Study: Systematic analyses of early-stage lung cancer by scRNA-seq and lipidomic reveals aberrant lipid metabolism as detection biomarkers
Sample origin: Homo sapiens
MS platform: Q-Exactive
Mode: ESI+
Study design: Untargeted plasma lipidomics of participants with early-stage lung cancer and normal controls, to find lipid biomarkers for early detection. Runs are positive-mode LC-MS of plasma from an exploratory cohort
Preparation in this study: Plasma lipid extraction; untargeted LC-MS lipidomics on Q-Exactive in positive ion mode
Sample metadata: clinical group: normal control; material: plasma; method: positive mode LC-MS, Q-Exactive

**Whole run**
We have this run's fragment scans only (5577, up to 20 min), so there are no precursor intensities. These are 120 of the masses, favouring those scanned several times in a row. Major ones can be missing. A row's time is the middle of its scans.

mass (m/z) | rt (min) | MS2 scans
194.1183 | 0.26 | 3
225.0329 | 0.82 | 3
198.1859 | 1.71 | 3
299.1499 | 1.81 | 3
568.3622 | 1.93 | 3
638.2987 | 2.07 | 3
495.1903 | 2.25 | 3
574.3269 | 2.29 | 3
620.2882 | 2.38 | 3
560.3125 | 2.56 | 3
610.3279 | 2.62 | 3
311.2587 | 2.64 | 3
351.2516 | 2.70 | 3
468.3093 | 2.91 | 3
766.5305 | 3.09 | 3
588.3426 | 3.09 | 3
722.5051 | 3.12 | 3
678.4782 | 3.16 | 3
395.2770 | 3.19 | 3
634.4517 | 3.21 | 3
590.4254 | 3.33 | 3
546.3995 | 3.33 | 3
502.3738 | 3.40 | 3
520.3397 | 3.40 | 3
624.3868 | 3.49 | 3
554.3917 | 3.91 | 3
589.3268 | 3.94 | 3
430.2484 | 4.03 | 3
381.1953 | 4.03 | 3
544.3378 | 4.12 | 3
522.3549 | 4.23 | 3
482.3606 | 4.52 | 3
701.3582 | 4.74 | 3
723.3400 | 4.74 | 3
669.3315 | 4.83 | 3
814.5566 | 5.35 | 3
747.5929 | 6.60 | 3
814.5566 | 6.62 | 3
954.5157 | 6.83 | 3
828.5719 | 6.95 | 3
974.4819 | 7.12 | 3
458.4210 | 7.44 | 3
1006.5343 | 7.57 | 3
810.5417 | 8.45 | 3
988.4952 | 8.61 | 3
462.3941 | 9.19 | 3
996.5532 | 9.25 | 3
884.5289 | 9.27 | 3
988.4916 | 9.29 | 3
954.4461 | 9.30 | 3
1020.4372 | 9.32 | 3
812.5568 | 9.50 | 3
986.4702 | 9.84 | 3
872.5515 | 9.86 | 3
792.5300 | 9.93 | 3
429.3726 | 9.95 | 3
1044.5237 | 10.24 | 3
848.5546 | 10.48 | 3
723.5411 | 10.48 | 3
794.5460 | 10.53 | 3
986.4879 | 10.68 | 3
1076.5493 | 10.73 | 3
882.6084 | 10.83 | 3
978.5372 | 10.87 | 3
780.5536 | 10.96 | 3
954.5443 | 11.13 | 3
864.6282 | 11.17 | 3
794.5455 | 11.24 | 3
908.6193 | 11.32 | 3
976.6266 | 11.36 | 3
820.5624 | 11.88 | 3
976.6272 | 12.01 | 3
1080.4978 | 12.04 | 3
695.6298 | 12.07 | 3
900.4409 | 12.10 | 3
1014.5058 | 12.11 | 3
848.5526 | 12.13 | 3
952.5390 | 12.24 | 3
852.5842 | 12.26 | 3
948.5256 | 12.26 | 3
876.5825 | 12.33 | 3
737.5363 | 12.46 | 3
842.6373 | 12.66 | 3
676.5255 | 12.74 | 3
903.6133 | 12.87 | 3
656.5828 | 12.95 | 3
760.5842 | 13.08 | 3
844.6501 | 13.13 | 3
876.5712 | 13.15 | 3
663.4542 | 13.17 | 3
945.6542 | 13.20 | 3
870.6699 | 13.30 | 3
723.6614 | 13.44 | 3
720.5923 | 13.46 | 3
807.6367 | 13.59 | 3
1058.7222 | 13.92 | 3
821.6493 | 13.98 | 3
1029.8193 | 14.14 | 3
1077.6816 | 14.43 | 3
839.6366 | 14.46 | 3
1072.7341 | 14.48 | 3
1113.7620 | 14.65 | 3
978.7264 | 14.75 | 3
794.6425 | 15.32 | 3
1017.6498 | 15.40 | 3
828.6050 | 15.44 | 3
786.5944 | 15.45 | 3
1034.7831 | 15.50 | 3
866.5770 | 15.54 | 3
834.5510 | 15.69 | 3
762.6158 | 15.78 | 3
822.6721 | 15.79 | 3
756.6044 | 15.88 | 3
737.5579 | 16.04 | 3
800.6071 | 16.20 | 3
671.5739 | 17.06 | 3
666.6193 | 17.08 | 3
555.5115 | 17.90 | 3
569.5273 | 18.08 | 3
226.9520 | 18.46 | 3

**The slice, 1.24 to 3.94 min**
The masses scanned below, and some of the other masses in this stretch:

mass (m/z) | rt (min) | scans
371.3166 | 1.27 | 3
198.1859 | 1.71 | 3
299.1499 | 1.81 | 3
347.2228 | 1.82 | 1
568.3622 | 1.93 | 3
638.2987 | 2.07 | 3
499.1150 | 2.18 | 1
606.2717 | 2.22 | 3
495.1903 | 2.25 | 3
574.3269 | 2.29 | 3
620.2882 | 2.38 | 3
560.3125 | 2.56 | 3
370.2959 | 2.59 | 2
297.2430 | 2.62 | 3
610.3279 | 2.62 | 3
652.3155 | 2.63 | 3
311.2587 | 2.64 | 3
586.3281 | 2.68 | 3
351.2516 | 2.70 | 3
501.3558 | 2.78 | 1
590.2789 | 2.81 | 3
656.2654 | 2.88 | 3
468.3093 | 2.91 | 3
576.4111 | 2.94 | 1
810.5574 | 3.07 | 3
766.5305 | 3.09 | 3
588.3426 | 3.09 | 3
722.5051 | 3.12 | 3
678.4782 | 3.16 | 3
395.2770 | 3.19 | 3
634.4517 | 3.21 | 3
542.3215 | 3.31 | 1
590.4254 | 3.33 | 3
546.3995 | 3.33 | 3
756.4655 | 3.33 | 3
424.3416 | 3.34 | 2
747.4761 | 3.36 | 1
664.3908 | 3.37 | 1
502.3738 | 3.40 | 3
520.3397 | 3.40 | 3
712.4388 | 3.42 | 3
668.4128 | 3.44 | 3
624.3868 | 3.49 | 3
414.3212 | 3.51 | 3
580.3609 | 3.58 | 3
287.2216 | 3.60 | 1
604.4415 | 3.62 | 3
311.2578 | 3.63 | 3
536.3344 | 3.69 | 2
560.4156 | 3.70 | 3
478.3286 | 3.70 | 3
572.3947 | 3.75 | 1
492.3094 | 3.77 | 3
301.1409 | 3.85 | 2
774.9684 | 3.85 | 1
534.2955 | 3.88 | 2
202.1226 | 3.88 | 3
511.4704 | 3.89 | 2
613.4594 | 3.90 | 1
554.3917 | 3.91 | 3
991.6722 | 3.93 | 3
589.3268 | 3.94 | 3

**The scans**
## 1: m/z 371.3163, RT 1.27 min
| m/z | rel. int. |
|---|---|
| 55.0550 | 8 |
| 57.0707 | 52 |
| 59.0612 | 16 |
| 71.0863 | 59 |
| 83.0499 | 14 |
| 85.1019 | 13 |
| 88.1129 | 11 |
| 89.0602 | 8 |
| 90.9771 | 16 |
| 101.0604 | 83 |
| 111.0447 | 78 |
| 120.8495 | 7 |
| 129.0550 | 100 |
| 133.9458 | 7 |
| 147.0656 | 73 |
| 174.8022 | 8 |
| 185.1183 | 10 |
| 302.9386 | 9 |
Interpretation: [M+H]+ of C22H42O4; probably Di(2-ethylhexyl) adipate, CCCCC(CC)COC(=O)CCCCC(=O)OCC(CC)CCCC or a near isomer. Estimated probability 0.88. Class: Fatty Acyls.
Structure candidates for C22H42O4 [M+H]+, most likely first:
  Di(2-ethylhexyl) adipate, CCCCC(CC)COC(=O)CCCCC(=O)OCC(CC)CCCC (0.44)
  none of these (0.56)
Annotated peaks:
  m/z 185.1183 C10H17O3+
  m/z 147.0656 C6H11O4+
  m/z 129.0550 C6H9O3+
  m/z 111.0447 C6H7O2+
  m/z 101.0604 C5H9O2+
  m/z 85.1019 C6H13+
  m/z 83.0499 C5H7O+
  m/z 71.0863 C5H11+
  m/z 57.0707 C4H9+
  m/z 55.0550 C4H7+

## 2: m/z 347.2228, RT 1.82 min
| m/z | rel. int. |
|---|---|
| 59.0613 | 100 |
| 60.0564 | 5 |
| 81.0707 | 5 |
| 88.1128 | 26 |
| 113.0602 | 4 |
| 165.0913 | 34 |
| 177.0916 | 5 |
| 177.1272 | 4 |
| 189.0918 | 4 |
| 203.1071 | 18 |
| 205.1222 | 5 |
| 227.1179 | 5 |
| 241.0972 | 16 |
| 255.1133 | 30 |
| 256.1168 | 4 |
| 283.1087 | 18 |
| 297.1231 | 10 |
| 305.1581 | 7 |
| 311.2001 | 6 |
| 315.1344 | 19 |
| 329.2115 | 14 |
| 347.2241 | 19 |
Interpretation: C21H31O4+; most likely C21H30O4 as [M+H]+. No structure assigned. Much of the strong signal is not assigned to this ion.

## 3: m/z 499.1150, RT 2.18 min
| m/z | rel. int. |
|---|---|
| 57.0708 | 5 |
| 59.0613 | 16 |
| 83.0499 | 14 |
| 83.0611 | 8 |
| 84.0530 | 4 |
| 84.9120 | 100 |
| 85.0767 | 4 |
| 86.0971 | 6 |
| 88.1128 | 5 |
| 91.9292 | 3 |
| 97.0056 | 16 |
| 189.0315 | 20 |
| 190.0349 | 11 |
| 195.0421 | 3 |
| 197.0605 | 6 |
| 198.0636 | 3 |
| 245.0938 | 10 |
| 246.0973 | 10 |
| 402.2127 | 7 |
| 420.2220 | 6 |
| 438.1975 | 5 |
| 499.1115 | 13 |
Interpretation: Fragments with one fitting formula: 86.0971 C5H12N+, 83.0611 C4H7N2+, 59.0613 C2H7N2+.

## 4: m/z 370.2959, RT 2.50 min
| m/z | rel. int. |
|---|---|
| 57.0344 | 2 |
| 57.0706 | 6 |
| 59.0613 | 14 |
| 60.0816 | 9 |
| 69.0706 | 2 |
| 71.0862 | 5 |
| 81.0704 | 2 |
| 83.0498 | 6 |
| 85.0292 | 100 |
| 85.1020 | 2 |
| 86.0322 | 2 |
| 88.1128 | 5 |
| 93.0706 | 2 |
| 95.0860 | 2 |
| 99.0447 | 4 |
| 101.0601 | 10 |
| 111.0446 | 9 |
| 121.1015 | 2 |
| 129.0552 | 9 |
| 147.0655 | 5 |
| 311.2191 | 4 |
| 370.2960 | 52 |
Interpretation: Level 3: related to CAR 12:0, with +C2H2 (+26.0157 Da). 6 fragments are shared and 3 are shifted. Formula C21H39NO4, [M+H]+. Treat the relationship as a lead only.
Annotated peaks:
  m/z 370.2960 C21H40NO4+ (precursor)
  m/z 121.1015 C9H13+
  m/z 111.0446 C6H7O2+
  m/z 95.0860 C7H11+
  m/z 85.0292 C4H5O2+
  m/z 83.0498 C5H7O+
  m/z 81.0704 C6H9+
  m/z 71.0862 C5H11+
  m/z 69.0706 C5H9+
  m/z 60.0816 C3H10N+
  m/z 57.0706 C4H9+
  m/z 57.0344 C3H5O+

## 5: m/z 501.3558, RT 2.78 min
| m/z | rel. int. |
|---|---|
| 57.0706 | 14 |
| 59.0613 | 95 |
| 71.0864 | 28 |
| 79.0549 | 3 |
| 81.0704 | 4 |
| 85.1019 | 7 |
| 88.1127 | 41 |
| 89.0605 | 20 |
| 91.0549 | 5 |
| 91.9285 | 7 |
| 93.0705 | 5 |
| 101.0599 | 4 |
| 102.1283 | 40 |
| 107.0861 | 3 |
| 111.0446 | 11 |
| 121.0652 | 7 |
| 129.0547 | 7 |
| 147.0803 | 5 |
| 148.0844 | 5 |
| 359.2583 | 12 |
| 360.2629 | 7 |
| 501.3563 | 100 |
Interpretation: Fragments with one fitting formula: 102.1283 C6H16N+, 93.0705 C7H9+, 91.0549 C7H7+, 89.0605 C4H9O2+, 88.1127 C5H14N+, 85.1019 C6H13+, 71.0864 C5H11+, 59.0613 C2H7N2+, 57.0706 C4H9+. Possible markers: 89.0605 (polyethylene glycol unit).

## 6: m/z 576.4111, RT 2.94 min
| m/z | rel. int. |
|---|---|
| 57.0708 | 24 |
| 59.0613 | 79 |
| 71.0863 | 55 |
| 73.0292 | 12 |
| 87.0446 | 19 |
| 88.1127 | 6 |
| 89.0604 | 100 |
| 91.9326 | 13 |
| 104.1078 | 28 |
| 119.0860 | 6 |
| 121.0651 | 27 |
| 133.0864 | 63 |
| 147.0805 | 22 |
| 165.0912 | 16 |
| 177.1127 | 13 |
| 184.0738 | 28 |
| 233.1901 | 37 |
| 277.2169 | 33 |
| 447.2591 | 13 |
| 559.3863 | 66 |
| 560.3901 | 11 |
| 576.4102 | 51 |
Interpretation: The ion is C30H58NO9+. Estimated probability 1.00.
Annotated peaks:
  m/z 576.4102 C30H58NO9+ (precursor)
  m/z 559.3863 C30H55O9+ loss of NH3
  m/z 447.2591 C22H39O9+
  m/z 277.2169 C18H29O2+
  m/z 233.1901 C16H25O+
  m/z 177.1127 C8H17O4+
  m/z 165.0912 C10H13O2+
  m/z 147.0805 C10H11O+
  m/z 133.0864 C6H13O3+
  m/z 121.0651 C8H9O+
  m/z 119.0860 C9H11+
  m/z 89.0604 C4H9O2+
  m/z 87.0446 C4H7O2+
  m/z 73.0292 C3H5O2+
  m/z 71.0863 C5H11+
  m/z 57.0708 C4H9+

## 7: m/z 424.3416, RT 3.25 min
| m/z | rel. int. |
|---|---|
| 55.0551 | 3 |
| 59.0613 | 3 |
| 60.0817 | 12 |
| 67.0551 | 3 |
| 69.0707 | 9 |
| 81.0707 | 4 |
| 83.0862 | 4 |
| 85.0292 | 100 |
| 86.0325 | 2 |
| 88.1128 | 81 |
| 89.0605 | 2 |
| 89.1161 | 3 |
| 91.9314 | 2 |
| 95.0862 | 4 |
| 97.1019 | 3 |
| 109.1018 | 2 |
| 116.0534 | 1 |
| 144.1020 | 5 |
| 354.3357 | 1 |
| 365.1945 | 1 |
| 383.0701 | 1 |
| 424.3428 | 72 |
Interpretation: Lipid: CAR 18:2 (C25H45NO4, [M+H]+). The chain is known only by its carbons and double bonds.
Annotated peaks:
  m/z 424.3428 C25H46NO4+ (precursor)
  m/z 144.1020 C7H14NO2+
  m/z 88.1128 C5H14N+
  m/z 85.0292 C4H5O2+
  m/z 83.0862 C6H11+
  m/z 69.0707 C5H9+
  m/z 60.0817 C3H10N+

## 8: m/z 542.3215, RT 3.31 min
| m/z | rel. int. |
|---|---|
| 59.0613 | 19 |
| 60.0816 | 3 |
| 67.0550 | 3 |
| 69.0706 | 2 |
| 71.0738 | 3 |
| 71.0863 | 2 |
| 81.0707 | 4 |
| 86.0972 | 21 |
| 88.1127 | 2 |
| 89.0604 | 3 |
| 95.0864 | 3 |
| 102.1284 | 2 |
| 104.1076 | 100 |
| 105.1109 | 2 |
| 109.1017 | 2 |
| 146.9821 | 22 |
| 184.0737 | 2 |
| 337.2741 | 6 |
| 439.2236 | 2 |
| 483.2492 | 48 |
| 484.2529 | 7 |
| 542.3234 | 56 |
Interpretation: C26H50NNaO7P+; most likely C26H50NO7P as [M+Na]+. No structure assigned. Estimated probability 0.97. Class: Glycerophospholipids.
Annotated peaks:
  m/z 542.3234 C26H50NNaO7P+ (precursor)
  m/z 483.2492 C23H41NaO7P+ loss of C3H9N
  m/z 146.9821 C2H5NaO4P+
  m/z 104.1076 C5H14NO+
  m/z 86.0972 C5H12N+
  m/z 81.0707 C6H9+

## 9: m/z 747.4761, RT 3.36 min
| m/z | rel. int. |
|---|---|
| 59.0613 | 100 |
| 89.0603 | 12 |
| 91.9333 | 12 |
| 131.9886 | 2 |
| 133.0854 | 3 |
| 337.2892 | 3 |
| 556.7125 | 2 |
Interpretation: Fragments with one fitting formula: 89.0603 C4H9O2+, 59.0613 C2H7N2+.

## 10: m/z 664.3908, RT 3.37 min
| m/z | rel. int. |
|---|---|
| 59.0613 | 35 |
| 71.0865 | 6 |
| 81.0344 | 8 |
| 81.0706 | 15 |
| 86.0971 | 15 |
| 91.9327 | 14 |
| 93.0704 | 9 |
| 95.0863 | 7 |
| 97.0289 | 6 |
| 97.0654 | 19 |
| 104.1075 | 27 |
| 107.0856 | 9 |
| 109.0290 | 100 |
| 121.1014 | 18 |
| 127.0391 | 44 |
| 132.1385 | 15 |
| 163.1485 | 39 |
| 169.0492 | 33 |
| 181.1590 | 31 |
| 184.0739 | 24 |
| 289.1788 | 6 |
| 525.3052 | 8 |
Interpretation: The ion is C32H58NO13+. Estimated probability 0.93.
Annotated peaks:
  m/z 181.1590 C12H21O+
  m/z 169.0492 C8H9O4+
  m/z 163.1485 C12H19+
  m/z 127.0391 C6H7O3+
  m/z 121.1014 C9H13+
  m/z 109.0290 C6H5O2+
  m/z 107.0856 C8H11+
  m/z 97.0654 C6H9O+
  m/z 97.0289 C5H5O2+
  m/z 95.0863 C7H11+
  m/z 93.0704 C7H9+
  m/z 81.0706 C6H9+
  m/z 81.0344 C5H5O+
  m/z 71.0865 C5H11+

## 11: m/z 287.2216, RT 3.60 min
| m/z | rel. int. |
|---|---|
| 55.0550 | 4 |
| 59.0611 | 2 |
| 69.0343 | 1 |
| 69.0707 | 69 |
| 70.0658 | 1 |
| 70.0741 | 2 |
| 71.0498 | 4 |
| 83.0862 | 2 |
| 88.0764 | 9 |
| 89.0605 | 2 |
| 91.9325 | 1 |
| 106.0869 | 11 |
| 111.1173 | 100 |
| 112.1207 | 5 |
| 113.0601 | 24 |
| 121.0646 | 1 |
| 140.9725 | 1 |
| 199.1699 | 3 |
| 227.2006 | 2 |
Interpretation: 2,2,4-Trimethyl-1,3-pentadienol diisobutyrate, CC(C)C(=O)OCC(C)(C)C(OC(=O)C(C)C)C(C)C; C16H30O4, [M+H]+. No standard was run. Estimated probability 0.91. Class: Carboxylic acids and derivatives.
Structure candidates for C16H30O4 [M+H]+, most likely first:
  2,2,4-Trimethyl-1,3-pentadienol diisobutyrate, CC(C)C(=O)OCC(C)(C)C(OC(=O)C(C)C)C(C)C (0.91)
  none of these (0.09)
Annotated peaks:
  m/z 113.0601 C6H9O2+
  m/z 111.1173 C8H15+
  m/z 71.0498 C4H7O+
  m/z 69.0707 C5H9+
  m/z 55.0550 C4H7+

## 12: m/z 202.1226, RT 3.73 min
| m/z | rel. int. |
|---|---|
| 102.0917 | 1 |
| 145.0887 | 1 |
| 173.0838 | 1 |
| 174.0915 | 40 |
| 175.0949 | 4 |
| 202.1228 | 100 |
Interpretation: [M+H]+ of C13H15NO; best candidate, uncertain: 6-ethoxy-2,4-dimethylquinoline, CCOc1ccc2nc(C)cc(C)c2c1. Estimated probability 0.67. Class: Quinolines and derivatives.
Structure candidates for C13H15NO [M+H]+, most likely first:
  6-ethoxy-2,4-dimethylquinoline, CCOc1ccc2nc(C)cc(C)c2c1 (0.67)
  none of these (0.33)
Annotated peaks:
  m/z 202.1228 C13H16NO+ (precursor)
  m/z 174.0915 C11H12NO+ loss of C2H4

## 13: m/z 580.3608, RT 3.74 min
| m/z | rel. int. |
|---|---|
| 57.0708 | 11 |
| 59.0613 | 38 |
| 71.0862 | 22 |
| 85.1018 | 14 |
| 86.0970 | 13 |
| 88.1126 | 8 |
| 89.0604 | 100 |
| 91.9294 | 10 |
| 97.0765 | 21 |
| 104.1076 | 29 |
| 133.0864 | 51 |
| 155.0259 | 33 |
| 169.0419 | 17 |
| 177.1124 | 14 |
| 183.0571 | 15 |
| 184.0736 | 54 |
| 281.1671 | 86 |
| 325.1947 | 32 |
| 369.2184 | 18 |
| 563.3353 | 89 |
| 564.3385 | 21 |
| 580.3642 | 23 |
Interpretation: Precursor loses NH3 to 563.3353. Fragments with one fitting formula: 104.1076 C5H14NO+, 97.0765 C5H9N2+, 89.0604 C4H9O2+, 88.1126 C5H14N+, 86.0970 C5H12N+, 85.1018 C6H13+, 71.0862 C5H11+, 59.0613 C2H7N2+, 57.0708 C4H9+. Possible markers: 104.1076 (choline), 89.0604 (polyethylene glycol unit).

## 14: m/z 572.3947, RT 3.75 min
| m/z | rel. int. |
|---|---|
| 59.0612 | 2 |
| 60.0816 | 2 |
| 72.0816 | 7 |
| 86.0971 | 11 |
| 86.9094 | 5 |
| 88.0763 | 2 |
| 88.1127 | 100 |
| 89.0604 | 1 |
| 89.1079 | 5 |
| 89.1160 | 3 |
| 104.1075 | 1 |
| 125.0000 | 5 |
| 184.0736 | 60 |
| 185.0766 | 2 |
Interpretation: Fragments with one fitting formula: 88.1127 C5H14N+, 86.0971 C5H12N+, 72.0816 C4H10N+.

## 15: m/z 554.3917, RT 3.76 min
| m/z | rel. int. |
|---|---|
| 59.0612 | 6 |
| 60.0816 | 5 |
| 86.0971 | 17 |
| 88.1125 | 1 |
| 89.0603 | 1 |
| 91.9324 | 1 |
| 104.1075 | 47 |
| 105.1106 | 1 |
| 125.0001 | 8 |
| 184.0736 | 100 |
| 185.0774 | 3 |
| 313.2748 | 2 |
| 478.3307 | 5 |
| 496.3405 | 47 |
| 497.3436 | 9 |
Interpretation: C26H57N3O7P+; most likely C26H53N2O7P as [M+NH4]+. No structure assigned. Estimated probability 0.72.
Annotated peaks:
  m/z 496.3405 C24H51NO7P+ loss of C2H6N2
  m/z 478.3307 C24H49NO6P+ loss of C2H8N2O
  m/z 125.0001 C2H6O4P+
  m/z 104.1075 C5H14NO+
  m/z 86.0971 C5H12N+
  m/z 60.0816 C3H10N+
  m/z 59.0612 C2H7N2+

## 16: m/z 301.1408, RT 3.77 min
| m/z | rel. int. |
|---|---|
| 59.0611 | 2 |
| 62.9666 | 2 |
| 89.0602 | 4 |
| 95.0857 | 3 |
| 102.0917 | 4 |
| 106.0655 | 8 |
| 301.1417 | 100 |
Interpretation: Ranked ion formulas (unconfirmed): C14H17N6O2+ 0.18; C13H21N2O6+ 0.12. Fragments with one fitting formula: 106.0655 C7H8N+, 95.0857 C7H11+, 89.0602 C4H9O2+, 59.0611 C2H7N2+. Possible markers: 89.0602 (polyethylene glycol unit).

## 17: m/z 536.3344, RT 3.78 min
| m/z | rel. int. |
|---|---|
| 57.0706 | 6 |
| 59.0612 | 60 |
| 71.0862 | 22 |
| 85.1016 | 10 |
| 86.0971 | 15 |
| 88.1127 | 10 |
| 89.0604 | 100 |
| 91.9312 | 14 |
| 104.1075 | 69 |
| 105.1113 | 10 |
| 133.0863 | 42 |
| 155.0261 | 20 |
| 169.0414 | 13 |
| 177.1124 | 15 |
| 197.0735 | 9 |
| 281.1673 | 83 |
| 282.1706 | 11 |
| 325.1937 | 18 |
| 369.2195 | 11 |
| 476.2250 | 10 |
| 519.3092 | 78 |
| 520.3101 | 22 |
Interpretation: Best ion formula, uncertain: C24H52NNaO8P+. This ion alone may not settle the call. Estimated probability 0.64.
Annotated peaks:
  m/z 519.3092 C24H49NaO8P+ loss of NH3
  m/z 177.1124 C8H17O4+
  m/z 133.0863 C6H13O3+
  m/z 104.1075 C5H14NO+
  m/z 89.0604 C4H9O2+
  m/z 88.1127 C5H14N+
  m/z 86.0971 C5H12N+
  m/z 85.1016 C6H13+
  m/z 71.0862 C5H11+
  m/z 57.0706 C4H9+

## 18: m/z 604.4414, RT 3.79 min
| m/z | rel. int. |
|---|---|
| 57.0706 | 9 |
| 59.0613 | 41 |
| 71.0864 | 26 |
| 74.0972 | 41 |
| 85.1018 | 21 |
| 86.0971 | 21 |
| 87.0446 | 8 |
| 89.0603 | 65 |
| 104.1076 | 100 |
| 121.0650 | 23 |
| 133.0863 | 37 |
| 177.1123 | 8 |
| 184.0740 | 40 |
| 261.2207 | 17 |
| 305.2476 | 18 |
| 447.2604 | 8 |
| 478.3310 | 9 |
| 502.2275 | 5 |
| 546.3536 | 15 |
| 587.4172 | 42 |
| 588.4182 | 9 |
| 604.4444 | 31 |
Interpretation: Precursor loses NH3 to 587.4172. Fragments with one fitting formula: 104.1076 C5H14NO+, 89.0603 C4H9O2+, 87.0446 C4H7O2+, 86.0971 C5H12N+, 85.1018 C6H13+, 74.0972 C4H12N+, 71.0864 C5H11+, 59.0613 C2H7N2+, 57.0706 C4H9+. Possible markers: 104.1076 (choline), 89.0603 (polyethylene glycol unit).

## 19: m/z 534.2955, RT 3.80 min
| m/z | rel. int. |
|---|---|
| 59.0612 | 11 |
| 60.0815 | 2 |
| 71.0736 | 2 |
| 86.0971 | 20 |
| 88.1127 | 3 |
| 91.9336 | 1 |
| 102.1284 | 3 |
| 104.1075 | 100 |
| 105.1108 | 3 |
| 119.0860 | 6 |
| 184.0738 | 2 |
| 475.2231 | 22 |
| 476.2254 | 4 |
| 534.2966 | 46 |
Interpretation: Likely the lipid LPC 16:0 (C24H50NO7P, [M+K]+). Estimated probability 0.83.
Annotated peaks:
  m/z 534.2966 C24H50KNO7P+ (precursor)
  m/z 475.2231 C21H41KO7P+ loss of C3H9N
  m/z 119.0860 C9H11+
  m/z 104.1075 C5H14NO+
  m/z 86.0971 C5H12N+

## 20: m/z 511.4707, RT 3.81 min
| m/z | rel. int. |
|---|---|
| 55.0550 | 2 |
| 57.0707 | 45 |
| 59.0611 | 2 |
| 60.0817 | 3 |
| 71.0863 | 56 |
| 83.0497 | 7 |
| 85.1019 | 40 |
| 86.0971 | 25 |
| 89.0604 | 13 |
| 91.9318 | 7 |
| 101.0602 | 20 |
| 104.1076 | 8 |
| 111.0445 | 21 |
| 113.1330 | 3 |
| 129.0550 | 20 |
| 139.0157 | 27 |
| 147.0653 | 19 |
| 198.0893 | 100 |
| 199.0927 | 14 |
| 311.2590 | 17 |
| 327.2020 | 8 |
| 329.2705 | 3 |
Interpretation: Fragments with one fitting formula: 104.1076 C5H14NO+, 89.0604 C4H9O2+, 86.0971 C5H12N+, 85.1019 C6H13+, 71.0863 C5H11+, 57.0707 C4H9+.

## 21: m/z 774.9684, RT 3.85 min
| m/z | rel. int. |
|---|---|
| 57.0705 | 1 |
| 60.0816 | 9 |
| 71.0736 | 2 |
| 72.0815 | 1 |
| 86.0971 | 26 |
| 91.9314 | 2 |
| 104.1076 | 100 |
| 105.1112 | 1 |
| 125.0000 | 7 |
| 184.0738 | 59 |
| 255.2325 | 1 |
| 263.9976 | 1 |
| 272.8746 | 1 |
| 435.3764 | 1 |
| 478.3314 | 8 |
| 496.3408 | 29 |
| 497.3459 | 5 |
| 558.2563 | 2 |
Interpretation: Fragments with one fitting formula: 104.1076 C5H14NO+, 86.0971 C5H12N+, 60.0816 C3H10N+. Possible markers: 104.1076 (choline).

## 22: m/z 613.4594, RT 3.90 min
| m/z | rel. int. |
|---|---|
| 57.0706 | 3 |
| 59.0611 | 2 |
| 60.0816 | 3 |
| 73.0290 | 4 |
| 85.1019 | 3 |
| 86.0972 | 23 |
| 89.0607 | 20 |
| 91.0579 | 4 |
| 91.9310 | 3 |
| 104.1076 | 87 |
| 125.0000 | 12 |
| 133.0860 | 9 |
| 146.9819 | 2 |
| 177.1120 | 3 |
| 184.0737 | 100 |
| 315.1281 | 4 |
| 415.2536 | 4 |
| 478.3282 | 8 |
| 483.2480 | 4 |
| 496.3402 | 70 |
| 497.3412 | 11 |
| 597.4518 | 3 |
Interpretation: Fragments with one fitting formula: 104.1076 C5H14NO+, 89.0607 C4H9O2+, 86.0972 C5H12N+. Possible markers: 104.1076 (choline), 89.0607 (polyethylene glycol unit).

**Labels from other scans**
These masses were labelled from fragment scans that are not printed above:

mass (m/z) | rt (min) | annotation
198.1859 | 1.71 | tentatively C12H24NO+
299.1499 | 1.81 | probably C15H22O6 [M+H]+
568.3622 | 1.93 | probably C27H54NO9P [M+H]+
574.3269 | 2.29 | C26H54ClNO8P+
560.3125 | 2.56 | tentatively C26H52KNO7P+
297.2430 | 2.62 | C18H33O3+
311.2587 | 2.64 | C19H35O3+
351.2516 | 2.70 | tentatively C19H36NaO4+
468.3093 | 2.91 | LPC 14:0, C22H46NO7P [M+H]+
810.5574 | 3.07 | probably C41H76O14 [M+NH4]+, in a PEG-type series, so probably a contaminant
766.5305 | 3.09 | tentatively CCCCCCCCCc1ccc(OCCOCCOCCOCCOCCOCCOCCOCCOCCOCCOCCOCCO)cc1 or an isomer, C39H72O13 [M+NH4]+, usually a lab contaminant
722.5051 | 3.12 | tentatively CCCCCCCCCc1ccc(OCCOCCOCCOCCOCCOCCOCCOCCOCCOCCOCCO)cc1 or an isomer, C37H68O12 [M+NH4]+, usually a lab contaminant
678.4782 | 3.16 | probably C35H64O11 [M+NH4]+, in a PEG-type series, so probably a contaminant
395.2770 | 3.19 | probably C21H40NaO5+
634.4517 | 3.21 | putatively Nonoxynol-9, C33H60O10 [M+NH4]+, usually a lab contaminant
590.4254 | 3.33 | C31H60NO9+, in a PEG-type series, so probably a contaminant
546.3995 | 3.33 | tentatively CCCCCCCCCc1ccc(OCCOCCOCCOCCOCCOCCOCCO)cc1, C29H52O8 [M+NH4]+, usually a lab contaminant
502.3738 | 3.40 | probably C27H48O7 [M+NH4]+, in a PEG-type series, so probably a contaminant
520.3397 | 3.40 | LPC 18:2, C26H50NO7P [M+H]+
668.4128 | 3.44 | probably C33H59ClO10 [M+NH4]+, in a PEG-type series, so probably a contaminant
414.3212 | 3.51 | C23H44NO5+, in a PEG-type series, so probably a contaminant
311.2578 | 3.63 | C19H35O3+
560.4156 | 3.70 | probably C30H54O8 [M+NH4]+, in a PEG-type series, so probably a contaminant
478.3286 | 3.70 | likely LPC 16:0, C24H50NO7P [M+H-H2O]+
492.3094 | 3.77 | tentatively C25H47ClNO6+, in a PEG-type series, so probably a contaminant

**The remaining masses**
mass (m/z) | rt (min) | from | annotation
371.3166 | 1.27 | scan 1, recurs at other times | likely Di(2-ethylhexyl) adipate or an isomer, C22H42O4 [M+H]+, usually a lab contaminant (perhaps background, or a peak's tail)
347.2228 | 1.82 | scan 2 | probably C21H30O4 [M+H]+ (the spectrum may be mixed)
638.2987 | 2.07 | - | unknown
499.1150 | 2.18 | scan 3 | unknown
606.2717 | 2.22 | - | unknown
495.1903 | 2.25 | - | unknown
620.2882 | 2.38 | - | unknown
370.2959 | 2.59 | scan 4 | probably C21H39NO4 [M+H]+
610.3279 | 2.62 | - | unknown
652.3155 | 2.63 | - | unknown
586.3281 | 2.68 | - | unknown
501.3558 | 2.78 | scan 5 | unknown
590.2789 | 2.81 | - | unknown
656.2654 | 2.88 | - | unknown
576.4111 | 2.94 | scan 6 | C30H58NO9+
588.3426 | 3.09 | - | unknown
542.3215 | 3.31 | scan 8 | probably C26H50NO7P [M+Na]+
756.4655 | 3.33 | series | likely a PEG-type polymer or detergent, in a series with steps of C2H4O
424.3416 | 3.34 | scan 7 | CAR 18:2, C25H45NO4 [M+H]+
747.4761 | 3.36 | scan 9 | unknown
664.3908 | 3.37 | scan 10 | C32H58NO13+
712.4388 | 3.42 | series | likely a PEG-type polymer or detergent, in a series with steps of C2H4O
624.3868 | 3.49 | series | likely a PEG-type polymer or detergent, in a series with steps of C2H4O
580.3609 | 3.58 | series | likely a PEG-type polymer or detergent, in a series with steps of C2H4O
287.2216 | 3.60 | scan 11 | 2,2,4-Trimethyl-1,3-pentadienol diisobutyrate, C16H30O4 [M+H]+, usually a lab contaminant
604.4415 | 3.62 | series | likely a PEG-type polymer or detergent, in a series with steps of C2H4O
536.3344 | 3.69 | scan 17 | tentatively C24H52NNaO8P+, in a PEG-type series, so probably a contaminant
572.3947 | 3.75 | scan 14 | unknown
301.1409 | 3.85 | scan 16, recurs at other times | unknown (perhaps background, or a peak's tail)
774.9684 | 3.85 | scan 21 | unknown
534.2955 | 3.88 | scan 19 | likely LPC 16:0, C24H50NO7P [M+K]+
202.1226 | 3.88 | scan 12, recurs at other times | tentatively 6-ethoxy-2,4-dimethylquinoline, C13H15NO [M+H]+ (perhaps background, or a peak's tail)
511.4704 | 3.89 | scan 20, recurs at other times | unknown (perhaps background, or a peak's tail)
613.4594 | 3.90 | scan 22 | unknown
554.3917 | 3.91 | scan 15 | probably C26H53N2O7P [M+NH4]+
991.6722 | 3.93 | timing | probably [2M+H]+ of the molecule that gives 534.2955 (likely LPC 16:0)
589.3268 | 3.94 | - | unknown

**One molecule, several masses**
- At 3.88 min, 2 masses probably come from one molecule, likely LPC 16:0 (C24H50NO7P): 534.2955 [M+K]+ and 991.6722 [2M+H]+.